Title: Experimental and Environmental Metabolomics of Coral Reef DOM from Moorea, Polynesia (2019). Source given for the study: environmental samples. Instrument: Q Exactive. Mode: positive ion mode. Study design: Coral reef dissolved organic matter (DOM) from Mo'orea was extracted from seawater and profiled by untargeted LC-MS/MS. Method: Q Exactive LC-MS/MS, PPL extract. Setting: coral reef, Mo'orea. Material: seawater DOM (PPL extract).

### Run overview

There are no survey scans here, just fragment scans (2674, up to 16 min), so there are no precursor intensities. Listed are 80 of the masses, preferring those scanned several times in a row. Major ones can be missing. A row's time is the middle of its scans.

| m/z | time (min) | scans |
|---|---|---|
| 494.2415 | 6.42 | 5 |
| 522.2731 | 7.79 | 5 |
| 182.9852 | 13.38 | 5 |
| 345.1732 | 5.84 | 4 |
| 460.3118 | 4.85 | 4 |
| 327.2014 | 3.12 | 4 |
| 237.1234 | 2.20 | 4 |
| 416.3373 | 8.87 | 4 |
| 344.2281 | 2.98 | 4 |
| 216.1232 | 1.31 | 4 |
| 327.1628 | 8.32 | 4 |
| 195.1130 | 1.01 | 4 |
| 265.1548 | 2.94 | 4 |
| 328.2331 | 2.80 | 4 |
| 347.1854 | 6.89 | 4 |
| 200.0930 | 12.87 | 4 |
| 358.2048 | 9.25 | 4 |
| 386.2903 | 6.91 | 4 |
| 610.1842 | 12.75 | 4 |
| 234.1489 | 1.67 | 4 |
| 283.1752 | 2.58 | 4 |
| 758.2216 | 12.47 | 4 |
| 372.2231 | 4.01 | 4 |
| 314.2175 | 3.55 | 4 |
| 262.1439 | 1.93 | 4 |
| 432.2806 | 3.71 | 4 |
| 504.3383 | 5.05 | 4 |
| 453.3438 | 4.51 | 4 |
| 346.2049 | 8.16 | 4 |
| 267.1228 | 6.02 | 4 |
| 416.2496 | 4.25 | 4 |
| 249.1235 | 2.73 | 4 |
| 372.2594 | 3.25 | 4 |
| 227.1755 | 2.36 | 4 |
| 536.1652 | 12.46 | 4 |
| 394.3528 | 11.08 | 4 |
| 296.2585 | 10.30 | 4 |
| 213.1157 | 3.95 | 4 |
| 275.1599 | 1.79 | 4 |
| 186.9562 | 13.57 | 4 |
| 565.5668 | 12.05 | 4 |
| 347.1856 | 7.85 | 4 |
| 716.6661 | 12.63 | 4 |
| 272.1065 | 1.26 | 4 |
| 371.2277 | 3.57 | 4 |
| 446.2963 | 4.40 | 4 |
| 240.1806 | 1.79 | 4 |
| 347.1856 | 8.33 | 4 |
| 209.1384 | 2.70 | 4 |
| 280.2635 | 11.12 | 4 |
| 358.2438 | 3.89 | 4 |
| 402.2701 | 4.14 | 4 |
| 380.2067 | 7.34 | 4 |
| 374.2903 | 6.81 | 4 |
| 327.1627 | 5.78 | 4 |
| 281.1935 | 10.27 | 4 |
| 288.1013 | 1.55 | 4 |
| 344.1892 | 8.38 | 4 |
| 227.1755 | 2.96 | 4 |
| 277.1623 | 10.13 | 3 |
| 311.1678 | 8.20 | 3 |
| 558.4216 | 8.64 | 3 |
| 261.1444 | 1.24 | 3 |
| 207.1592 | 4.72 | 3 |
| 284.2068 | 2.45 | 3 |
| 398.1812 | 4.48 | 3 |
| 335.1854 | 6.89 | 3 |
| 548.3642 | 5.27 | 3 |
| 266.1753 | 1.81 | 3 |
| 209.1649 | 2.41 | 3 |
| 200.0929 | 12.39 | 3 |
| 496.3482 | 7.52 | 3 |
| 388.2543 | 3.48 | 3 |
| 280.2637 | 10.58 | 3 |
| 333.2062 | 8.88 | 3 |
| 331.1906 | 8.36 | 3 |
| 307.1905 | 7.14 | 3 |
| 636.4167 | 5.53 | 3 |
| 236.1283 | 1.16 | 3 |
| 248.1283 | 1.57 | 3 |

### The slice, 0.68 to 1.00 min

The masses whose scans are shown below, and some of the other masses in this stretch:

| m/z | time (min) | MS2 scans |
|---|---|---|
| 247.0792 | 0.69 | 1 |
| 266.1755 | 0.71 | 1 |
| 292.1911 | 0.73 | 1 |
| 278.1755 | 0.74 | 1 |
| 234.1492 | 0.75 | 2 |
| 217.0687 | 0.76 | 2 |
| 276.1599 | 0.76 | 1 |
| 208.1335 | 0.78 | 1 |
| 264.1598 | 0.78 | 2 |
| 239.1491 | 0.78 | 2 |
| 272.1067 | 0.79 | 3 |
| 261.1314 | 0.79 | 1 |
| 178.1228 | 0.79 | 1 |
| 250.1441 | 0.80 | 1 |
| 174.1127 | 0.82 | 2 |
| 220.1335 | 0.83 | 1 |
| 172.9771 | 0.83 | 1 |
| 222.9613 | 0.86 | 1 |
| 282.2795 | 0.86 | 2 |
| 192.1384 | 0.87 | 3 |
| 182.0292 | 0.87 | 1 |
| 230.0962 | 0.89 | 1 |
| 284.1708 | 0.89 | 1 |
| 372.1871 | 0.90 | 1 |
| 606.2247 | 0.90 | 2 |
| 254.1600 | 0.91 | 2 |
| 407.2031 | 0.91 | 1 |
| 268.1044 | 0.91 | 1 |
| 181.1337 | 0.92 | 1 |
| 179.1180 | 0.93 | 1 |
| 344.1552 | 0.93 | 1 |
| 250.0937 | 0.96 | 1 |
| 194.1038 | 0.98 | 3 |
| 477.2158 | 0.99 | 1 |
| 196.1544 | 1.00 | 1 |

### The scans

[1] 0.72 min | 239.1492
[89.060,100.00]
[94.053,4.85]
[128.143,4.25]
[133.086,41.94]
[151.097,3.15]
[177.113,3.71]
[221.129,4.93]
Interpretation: Likely pentaethylene glycol, OCCOCCOCCOCCOCCO (C10H22O6, [M+H]+). Likely class: Organooxygen compounds.
Annotated peaks:
  89.060 = C4H9O2+ (piece *CCOCCO)
  133.086 = C6H13O3+ (piece *CCOCCOCCO)
Possible structures for C10H22O6 [M+H]+ (probability):
  pentaethylene glycol, OCCOCCOCCOCCOCCO: 0.84
  none of these: 0.16

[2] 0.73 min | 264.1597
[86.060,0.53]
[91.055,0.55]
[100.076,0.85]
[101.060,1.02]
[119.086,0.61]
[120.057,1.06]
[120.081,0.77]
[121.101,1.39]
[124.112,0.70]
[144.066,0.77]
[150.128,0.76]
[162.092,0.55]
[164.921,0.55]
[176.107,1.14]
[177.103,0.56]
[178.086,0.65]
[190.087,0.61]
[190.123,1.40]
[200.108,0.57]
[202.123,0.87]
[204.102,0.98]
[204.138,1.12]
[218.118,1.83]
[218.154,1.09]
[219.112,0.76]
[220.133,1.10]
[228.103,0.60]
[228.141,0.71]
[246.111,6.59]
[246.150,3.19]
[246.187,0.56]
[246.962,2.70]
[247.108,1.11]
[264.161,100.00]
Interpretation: Ion formula C15H22NO3+; adduct and structure open.
Annotated peaks:
  86.060 = C4H8NO+ loss of C11H14O2
  91.055 = C7H7+ loss of C8H15NO3
  100.076 = C5H10NO+ loss of C10H12O2
  101.060 = C5H9O2+ loss of C10H13NO
  119.086 = C9H11+ loss of C6H11NO3
  120.057 = C8H8O+•
  120.081 = C8H10N+ loss of C7H12O3
  124.112 = C8H14N+ loss of C7H8O3
  144.066 = C6H10NO3+ loss of C9H12
  150.128 = C10H16N+ loss of C5H6O3
  162.092 = C10H12NO+ loss of C5H10O2
  176.107 = C11H14NO+ loss of C4H8O2
  178.086 = C10H12NO2+ loss of C5H10O
  190.087 = C11H12NO2+ loss of C4H10O
  190.123 = C12H16NO+ loss of C3H6O2
  200.108 = C13H14NO+
  202.123 = C13H16NO+ loss of C2H6O2
  204.102 = C12H14NO2+ loss of C3H8O
  204.138 = C13H18NO+ loss of C2H4O2
  218.118 = C13H16NO2+ loss of C2H6O
  218.154 = C14H20NO+ loss of CH2O2
  220.133 = C13H18NO2+ loss of C2H4O
  264.161 = precursor

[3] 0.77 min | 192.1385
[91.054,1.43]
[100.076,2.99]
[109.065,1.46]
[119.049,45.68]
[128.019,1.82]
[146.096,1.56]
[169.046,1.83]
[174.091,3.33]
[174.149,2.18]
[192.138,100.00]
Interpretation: Ion formula C12H18NO+; adduct and structure open. This scan alone may not settle the call.
Annotated peaks:
  100.076 = C5H10NO+ loss of C7H8
  119.049 = C8H7O+ loss of C4H11N
  192.138 = precursor

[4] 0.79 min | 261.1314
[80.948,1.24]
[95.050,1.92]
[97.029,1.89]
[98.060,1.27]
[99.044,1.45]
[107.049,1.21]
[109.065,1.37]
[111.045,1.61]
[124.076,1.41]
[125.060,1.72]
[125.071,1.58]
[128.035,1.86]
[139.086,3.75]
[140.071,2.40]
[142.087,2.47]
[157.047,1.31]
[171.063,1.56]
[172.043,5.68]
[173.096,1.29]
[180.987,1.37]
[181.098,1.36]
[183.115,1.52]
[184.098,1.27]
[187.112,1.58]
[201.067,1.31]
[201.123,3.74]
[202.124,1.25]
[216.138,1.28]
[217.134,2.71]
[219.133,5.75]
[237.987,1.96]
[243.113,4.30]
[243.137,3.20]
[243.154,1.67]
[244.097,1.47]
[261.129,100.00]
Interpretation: By mass alone: 142.087 C7H12NO2+, 139.086 C7H11N2O+, 125.071 C6H9N2O+, 124.076 C7H10NO+, 109.065 C7H9O+, 107.049 C7H7O+, 98.060 C5H8NO+, 95.050 C6H7O+. Formula: undetermined. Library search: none.

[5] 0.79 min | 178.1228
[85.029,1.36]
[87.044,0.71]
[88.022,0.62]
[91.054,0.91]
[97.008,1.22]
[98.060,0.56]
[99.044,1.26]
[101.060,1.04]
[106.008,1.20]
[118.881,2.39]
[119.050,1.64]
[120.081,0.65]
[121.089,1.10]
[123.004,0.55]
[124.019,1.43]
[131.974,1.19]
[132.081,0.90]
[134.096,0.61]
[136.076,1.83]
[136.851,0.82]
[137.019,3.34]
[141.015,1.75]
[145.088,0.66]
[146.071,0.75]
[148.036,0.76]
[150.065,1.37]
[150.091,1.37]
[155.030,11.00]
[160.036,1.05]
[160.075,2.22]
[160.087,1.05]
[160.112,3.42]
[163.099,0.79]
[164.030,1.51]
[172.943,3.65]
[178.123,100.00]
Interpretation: C11H16NO+; most likely C11H15NO as [M+H]+. No structure assigned.

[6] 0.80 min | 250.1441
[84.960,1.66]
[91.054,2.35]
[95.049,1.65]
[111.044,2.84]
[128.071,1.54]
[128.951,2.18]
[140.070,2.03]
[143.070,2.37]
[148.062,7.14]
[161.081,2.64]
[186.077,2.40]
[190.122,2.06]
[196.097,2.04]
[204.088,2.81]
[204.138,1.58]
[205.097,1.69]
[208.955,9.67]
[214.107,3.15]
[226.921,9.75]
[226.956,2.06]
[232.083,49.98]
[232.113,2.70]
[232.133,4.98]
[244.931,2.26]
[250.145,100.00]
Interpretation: Ion formula probably C14H20NO3+. This scan alone may not settle the call.

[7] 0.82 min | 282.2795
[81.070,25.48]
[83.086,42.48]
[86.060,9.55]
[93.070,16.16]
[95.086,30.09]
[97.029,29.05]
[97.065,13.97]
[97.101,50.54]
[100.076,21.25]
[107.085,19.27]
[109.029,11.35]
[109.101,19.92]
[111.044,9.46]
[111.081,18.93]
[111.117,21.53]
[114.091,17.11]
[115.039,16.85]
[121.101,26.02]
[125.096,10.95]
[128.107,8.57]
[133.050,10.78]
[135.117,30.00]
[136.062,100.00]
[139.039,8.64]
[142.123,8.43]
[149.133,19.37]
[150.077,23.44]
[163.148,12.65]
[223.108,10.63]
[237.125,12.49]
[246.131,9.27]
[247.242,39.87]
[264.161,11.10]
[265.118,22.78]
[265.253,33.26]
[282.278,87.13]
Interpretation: Ion formula C18H36NO+; adduct and structure open.
Annotated peaks:
  81.070 = C6H9+
  83.086 = C6H11+ loss of C12H25NO
  86.060 = C4H8NO+ loss of C14H28
  93.070 = C7H9+
  95.086 = C7H11+ loss of C11H25NO
  97.065 = C6H9O+ loss of C12H27N
  97.101 = C7H13+ loss of C11H23NO
  100.076 = C5H10NO+ loss of C13H26
  107.085 = C8H11+
  109.101 = C8H13+ loss of C10H23NO
  111.081 = C7H11O+ loss of C11H25N
  111.117 = C8H15+ loss of C10H21NO
  114.091 = C6H12NO+ loss of C12H24
  125.096 = C8H13O+ loss of C10H23N
  128.107 = C7H14NO+ loss of C11H22
  135.117 = C10H15+
  142.123 = C8H16NO+ loss of C10H20
  149.133 = C11H17+
  247.242 = C18H31+ loss of H2O + NH3
  265.253 = C18H33O+ loss of NH3
  282.278 = precursor

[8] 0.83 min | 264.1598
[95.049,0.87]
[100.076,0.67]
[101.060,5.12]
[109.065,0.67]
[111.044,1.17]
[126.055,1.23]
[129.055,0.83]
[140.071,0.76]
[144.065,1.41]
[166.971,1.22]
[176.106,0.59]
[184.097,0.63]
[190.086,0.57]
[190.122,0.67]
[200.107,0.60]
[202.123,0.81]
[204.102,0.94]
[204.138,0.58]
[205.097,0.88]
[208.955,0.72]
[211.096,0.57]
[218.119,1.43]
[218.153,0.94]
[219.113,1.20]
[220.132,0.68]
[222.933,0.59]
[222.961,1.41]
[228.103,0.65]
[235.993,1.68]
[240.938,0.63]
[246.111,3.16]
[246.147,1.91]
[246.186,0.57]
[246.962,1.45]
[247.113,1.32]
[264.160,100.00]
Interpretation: C15H22NO3+; most likely C15H21NO3 as [M+H]+. No structure assigned.
Annotated peaks:
  95.049 = C6H7O+ loss of C9H15NO2
  100.076 = C5H10NO+ loss of C10H12O2
  101.060 = C5H9O2+ loss of C10H13NO
  109.065 = C7H9O+ loss of C8H13NO2
  111.044 = C6H7O2+ loss of C9H15NO
  126.055 = C6H8NO2+ loss of C9H14O
  129.055 = C6H9O3+ loss of C9H13N
  140.071 = C7H10NO2+ loss of C8H12O
  144.065 = C6H10NO3+ loss of C9H12
  176.106 = C11H14NO+ loss of C4H8O2
  184.097 = C9H14NO3+ loss of C6H8
  190.086 = C11H12NO2+ loss of C4H10O
  190.122 = C12H16NO+ loss of C3H6O2
  200.107 = C13H14NO+
  202.123 = C13H16NO+ loss of C2H6O2
  204.102 = C12H14NO2+ loss of C3H8O
  204.138 = C13H18NO+ loss of C2H4O2
  218.119 = C13H16NO2+ loss of C2H6O
  218.153 = C14H20NO+ loss of CH2O2
  264.160 = precursor
Possible structures for C15H21NO3 [M+H]+ (probability):
  6-oxo-6-(4-propan-2-ylanilino)hexanoic acid, CC(C)c1ccc(NC(=O)CCCCC(=O)O)cc1: 0.09
  2-methyl-5-oxo-5-(4-propan-2-ylanilino)pentanoic acid, CC(CCC(=O)Nc1ccc(C(C)C)cc1)C(=O)O: 0.07
  none of these: 0.84

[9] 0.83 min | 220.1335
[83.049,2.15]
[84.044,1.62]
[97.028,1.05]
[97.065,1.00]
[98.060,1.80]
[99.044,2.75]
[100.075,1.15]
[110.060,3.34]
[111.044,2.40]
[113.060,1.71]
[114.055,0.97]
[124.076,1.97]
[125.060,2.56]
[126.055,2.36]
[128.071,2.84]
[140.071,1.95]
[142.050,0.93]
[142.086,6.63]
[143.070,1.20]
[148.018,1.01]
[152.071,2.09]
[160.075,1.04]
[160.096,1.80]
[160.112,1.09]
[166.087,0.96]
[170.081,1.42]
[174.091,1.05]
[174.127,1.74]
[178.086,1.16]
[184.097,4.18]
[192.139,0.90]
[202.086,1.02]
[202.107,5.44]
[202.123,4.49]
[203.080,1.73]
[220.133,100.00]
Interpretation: C13H18NO2+; most likely C13H17NO2 as [M+H]+. No structure assigned.
Annotated peaks:
  83.049 = C5H7O+ loss of C8H11NO
  84.044 = C4H6NO+ loss of C9H12O
  97.028 = C5H5O2+ loss of C8H13N
  97.065 = C6H9O+ loss of C7H9NO
  98.060 = C5H8NO+ loss of C8H10O
  99.044 = C5H7O2+ loss of C8H11N
  100.075 = C5H10NO+ loss of C8H8O
  110.060 = C6H8NO+ loss of C7H10O
  111.044 = C6H7O2+ loss of C7H11N
  113.060 = C6H9O2+ loss of C7H9N
  114.055 = C5H8NO2+ loss of C8H10
  124.076 = C7H10NO+ loss of C6H8O
  125.060 = C7H9O2+ loss of C6H9N
  126.055 = C6H8NO2+ loss of C7H10
  128.071 = C6H10NO2+ loss of C7H8
  140.071 = C7H10NO2+ loss of C6H8
  142.086 = C7H12NO2+ loss of C6H6
  152.071 = C8H10NO2+ loss of C5H8
  160.075 = C10H10NO+ loss of C3H8O
  160.112 = C11H14N+ loss of C2H4O2
  166.087 = C9H12NO2+ loss of C4H6
  174.091 = C11H12NO+ loss of C2H6O
  174.127 = C12H16N+ loss of CH2O2
  178.086 = C10H12NO2+ loss of C3H6
  192.139 = C12H18NO+ loss of CO
  202.123 = C13H16NO+ loss of H2O
  220.133 = precursor

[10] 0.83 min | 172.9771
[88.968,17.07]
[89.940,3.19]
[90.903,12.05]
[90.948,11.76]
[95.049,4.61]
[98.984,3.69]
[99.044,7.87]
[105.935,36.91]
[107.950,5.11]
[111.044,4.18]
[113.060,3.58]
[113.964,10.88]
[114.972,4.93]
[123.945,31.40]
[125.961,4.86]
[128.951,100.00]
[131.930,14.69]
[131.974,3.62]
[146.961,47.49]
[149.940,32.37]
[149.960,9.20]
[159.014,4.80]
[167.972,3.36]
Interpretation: Likely inorganic or metal-containing ion.

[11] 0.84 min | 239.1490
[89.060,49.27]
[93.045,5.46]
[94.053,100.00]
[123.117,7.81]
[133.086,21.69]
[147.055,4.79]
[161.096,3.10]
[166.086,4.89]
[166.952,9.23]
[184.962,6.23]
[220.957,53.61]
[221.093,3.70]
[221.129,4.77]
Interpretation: Ion formula C10H23O6+; adduct and structure open. This scan alone may not settle the call. Much of the strong signal is not assigned to this ion.

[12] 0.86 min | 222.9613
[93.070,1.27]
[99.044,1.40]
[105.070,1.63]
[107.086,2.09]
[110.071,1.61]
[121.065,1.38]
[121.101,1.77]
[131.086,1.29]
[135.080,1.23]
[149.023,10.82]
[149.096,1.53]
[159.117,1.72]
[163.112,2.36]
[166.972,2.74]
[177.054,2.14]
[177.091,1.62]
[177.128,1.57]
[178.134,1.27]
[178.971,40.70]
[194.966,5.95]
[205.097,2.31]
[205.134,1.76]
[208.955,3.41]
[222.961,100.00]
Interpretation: Losses from the precursor: CO to 194.966, CO2 to 178.971. Formula: undetermined. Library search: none.

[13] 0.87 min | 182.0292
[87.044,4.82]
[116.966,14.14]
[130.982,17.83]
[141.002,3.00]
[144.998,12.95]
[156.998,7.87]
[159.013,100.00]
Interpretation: Likely inorganic or metal-containing ion. This scan alone may not settle the call.

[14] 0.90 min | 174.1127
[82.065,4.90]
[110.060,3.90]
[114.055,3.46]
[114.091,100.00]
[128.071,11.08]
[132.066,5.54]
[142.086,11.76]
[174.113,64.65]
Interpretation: C8H16NO3+; most likely C8H15NO3 as [M+H]+. No structure assigned.
Annotated peaks:
  82.065 = C5H8N+ loss of C3H8O3
  114.091 = C6H12NO+ loss of C2H4O2
  128.071 = C6H10NO2+ loss of C2H6O
  132.066 = C5H10NO3+ loss of C3H6
  142.086 = C7H12NO2+ loss of CH4O
  174.113 = precursor

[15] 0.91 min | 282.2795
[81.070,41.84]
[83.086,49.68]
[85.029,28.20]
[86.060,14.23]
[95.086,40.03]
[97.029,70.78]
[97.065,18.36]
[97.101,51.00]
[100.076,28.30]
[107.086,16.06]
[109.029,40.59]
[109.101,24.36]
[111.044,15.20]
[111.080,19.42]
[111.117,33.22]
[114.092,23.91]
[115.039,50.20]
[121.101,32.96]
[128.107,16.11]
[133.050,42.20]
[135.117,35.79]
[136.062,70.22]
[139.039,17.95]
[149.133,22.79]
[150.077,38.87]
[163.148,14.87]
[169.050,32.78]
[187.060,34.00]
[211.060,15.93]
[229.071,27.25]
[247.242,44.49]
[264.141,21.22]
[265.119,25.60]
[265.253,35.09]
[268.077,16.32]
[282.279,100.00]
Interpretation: Ion formula C18H36NO+; adduct and structure open. This scan alone may not settle the call.
Annotated peaks:
  81.070 = C6H9+
  83.086 = C6H11+ loss of C12H25NO
  86.060 = C4H8NO+ loss of C14H28
  95.086 = C7H11+ loss of C11H25NO
  97.065 = C6H9O+ loss of C12H27N
  97.101 = C7H13+ loss of C11H23NO
  100.076 = C5H10NO+ loss of C13H26
  107.086 = C8H11+
  109.101 = C8H13+ loss of C10H23NO
  111.080 = C7H11O+ loss of C11H25N
  111.117 = C8H15+ loss of C10H21NO
  114.092 = C6H12NO+ loss of C12H24
  128.107 = C7H14NO+ loss of C11H22
  135.117 = C10H15+
  149.133 = C11H17+
  247.242 = C18H31+ loss of H2O + NH3
  265.253 = C18H33O+ loss of NH3
  282.279 = precursor

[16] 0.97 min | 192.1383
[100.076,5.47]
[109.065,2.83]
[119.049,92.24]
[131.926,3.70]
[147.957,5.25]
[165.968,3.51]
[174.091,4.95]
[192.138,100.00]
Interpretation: Ion formula C12H18NO+; adduct and structure open. Likely class: Benzene and substituted derivatives.
Annotated peaks:
  100.076 = C5H10NO+ loss of C7H8
  119.049 = C8H7O+ loss of C4H11N
  192.138 = precursor

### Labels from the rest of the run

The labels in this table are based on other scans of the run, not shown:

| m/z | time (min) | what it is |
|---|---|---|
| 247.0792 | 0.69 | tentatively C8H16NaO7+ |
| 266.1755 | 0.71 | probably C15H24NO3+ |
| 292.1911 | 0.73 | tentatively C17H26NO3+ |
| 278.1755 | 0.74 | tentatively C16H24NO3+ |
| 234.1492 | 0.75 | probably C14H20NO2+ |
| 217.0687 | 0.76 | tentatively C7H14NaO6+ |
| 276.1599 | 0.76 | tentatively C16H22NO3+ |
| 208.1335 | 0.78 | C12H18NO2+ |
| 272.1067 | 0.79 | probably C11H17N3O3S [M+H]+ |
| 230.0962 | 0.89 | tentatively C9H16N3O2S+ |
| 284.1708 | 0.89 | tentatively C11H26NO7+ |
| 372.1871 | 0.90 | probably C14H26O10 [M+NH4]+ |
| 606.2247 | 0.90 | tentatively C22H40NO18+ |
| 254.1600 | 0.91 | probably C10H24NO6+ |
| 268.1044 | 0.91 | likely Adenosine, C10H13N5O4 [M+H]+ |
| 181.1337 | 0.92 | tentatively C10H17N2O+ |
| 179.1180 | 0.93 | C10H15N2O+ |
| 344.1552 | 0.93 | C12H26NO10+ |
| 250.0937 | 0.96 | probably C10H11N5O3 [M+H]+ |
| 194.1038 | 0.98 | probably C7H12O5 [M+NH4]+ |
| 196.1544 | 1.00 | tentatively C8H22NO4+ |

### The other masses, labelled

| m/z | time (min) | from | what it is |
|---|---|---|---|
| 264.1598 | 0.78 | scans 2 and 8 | probably C15H21NO3 [M+H]+ |
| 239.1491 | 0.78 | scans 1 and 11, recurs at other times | likely pentaethylene glycol, C10H22O6 [M+H]+, usually a lab contaminant (perhaps background, or a peak's tail) |
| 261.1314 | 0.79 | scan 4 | not assigned |
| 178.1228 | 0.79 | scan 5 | probably C11H15NO [M+H]+ |
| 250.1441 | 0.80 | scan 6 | tentatively C14H20NO3+ |
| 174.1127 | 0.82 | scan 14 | probably C8H15NO3 [M+H]+ |
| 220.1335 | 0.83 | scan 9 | probably C13H17NO2 [M+H]+ |
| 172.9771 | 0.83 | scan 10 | probably an inorganic or metal-containing ion |
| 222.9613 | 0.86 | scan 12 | not assigned |
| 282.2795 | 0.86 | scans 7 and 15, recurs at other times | C18H36NO+ (perhaps background, or a peak's tail) |
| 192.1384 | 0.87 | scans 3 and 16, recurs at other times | probably C12H18NO+ (perhaps background, or a peak's tail) |
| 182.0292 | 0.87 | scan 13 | probably an inorganic or metal-containing ion |
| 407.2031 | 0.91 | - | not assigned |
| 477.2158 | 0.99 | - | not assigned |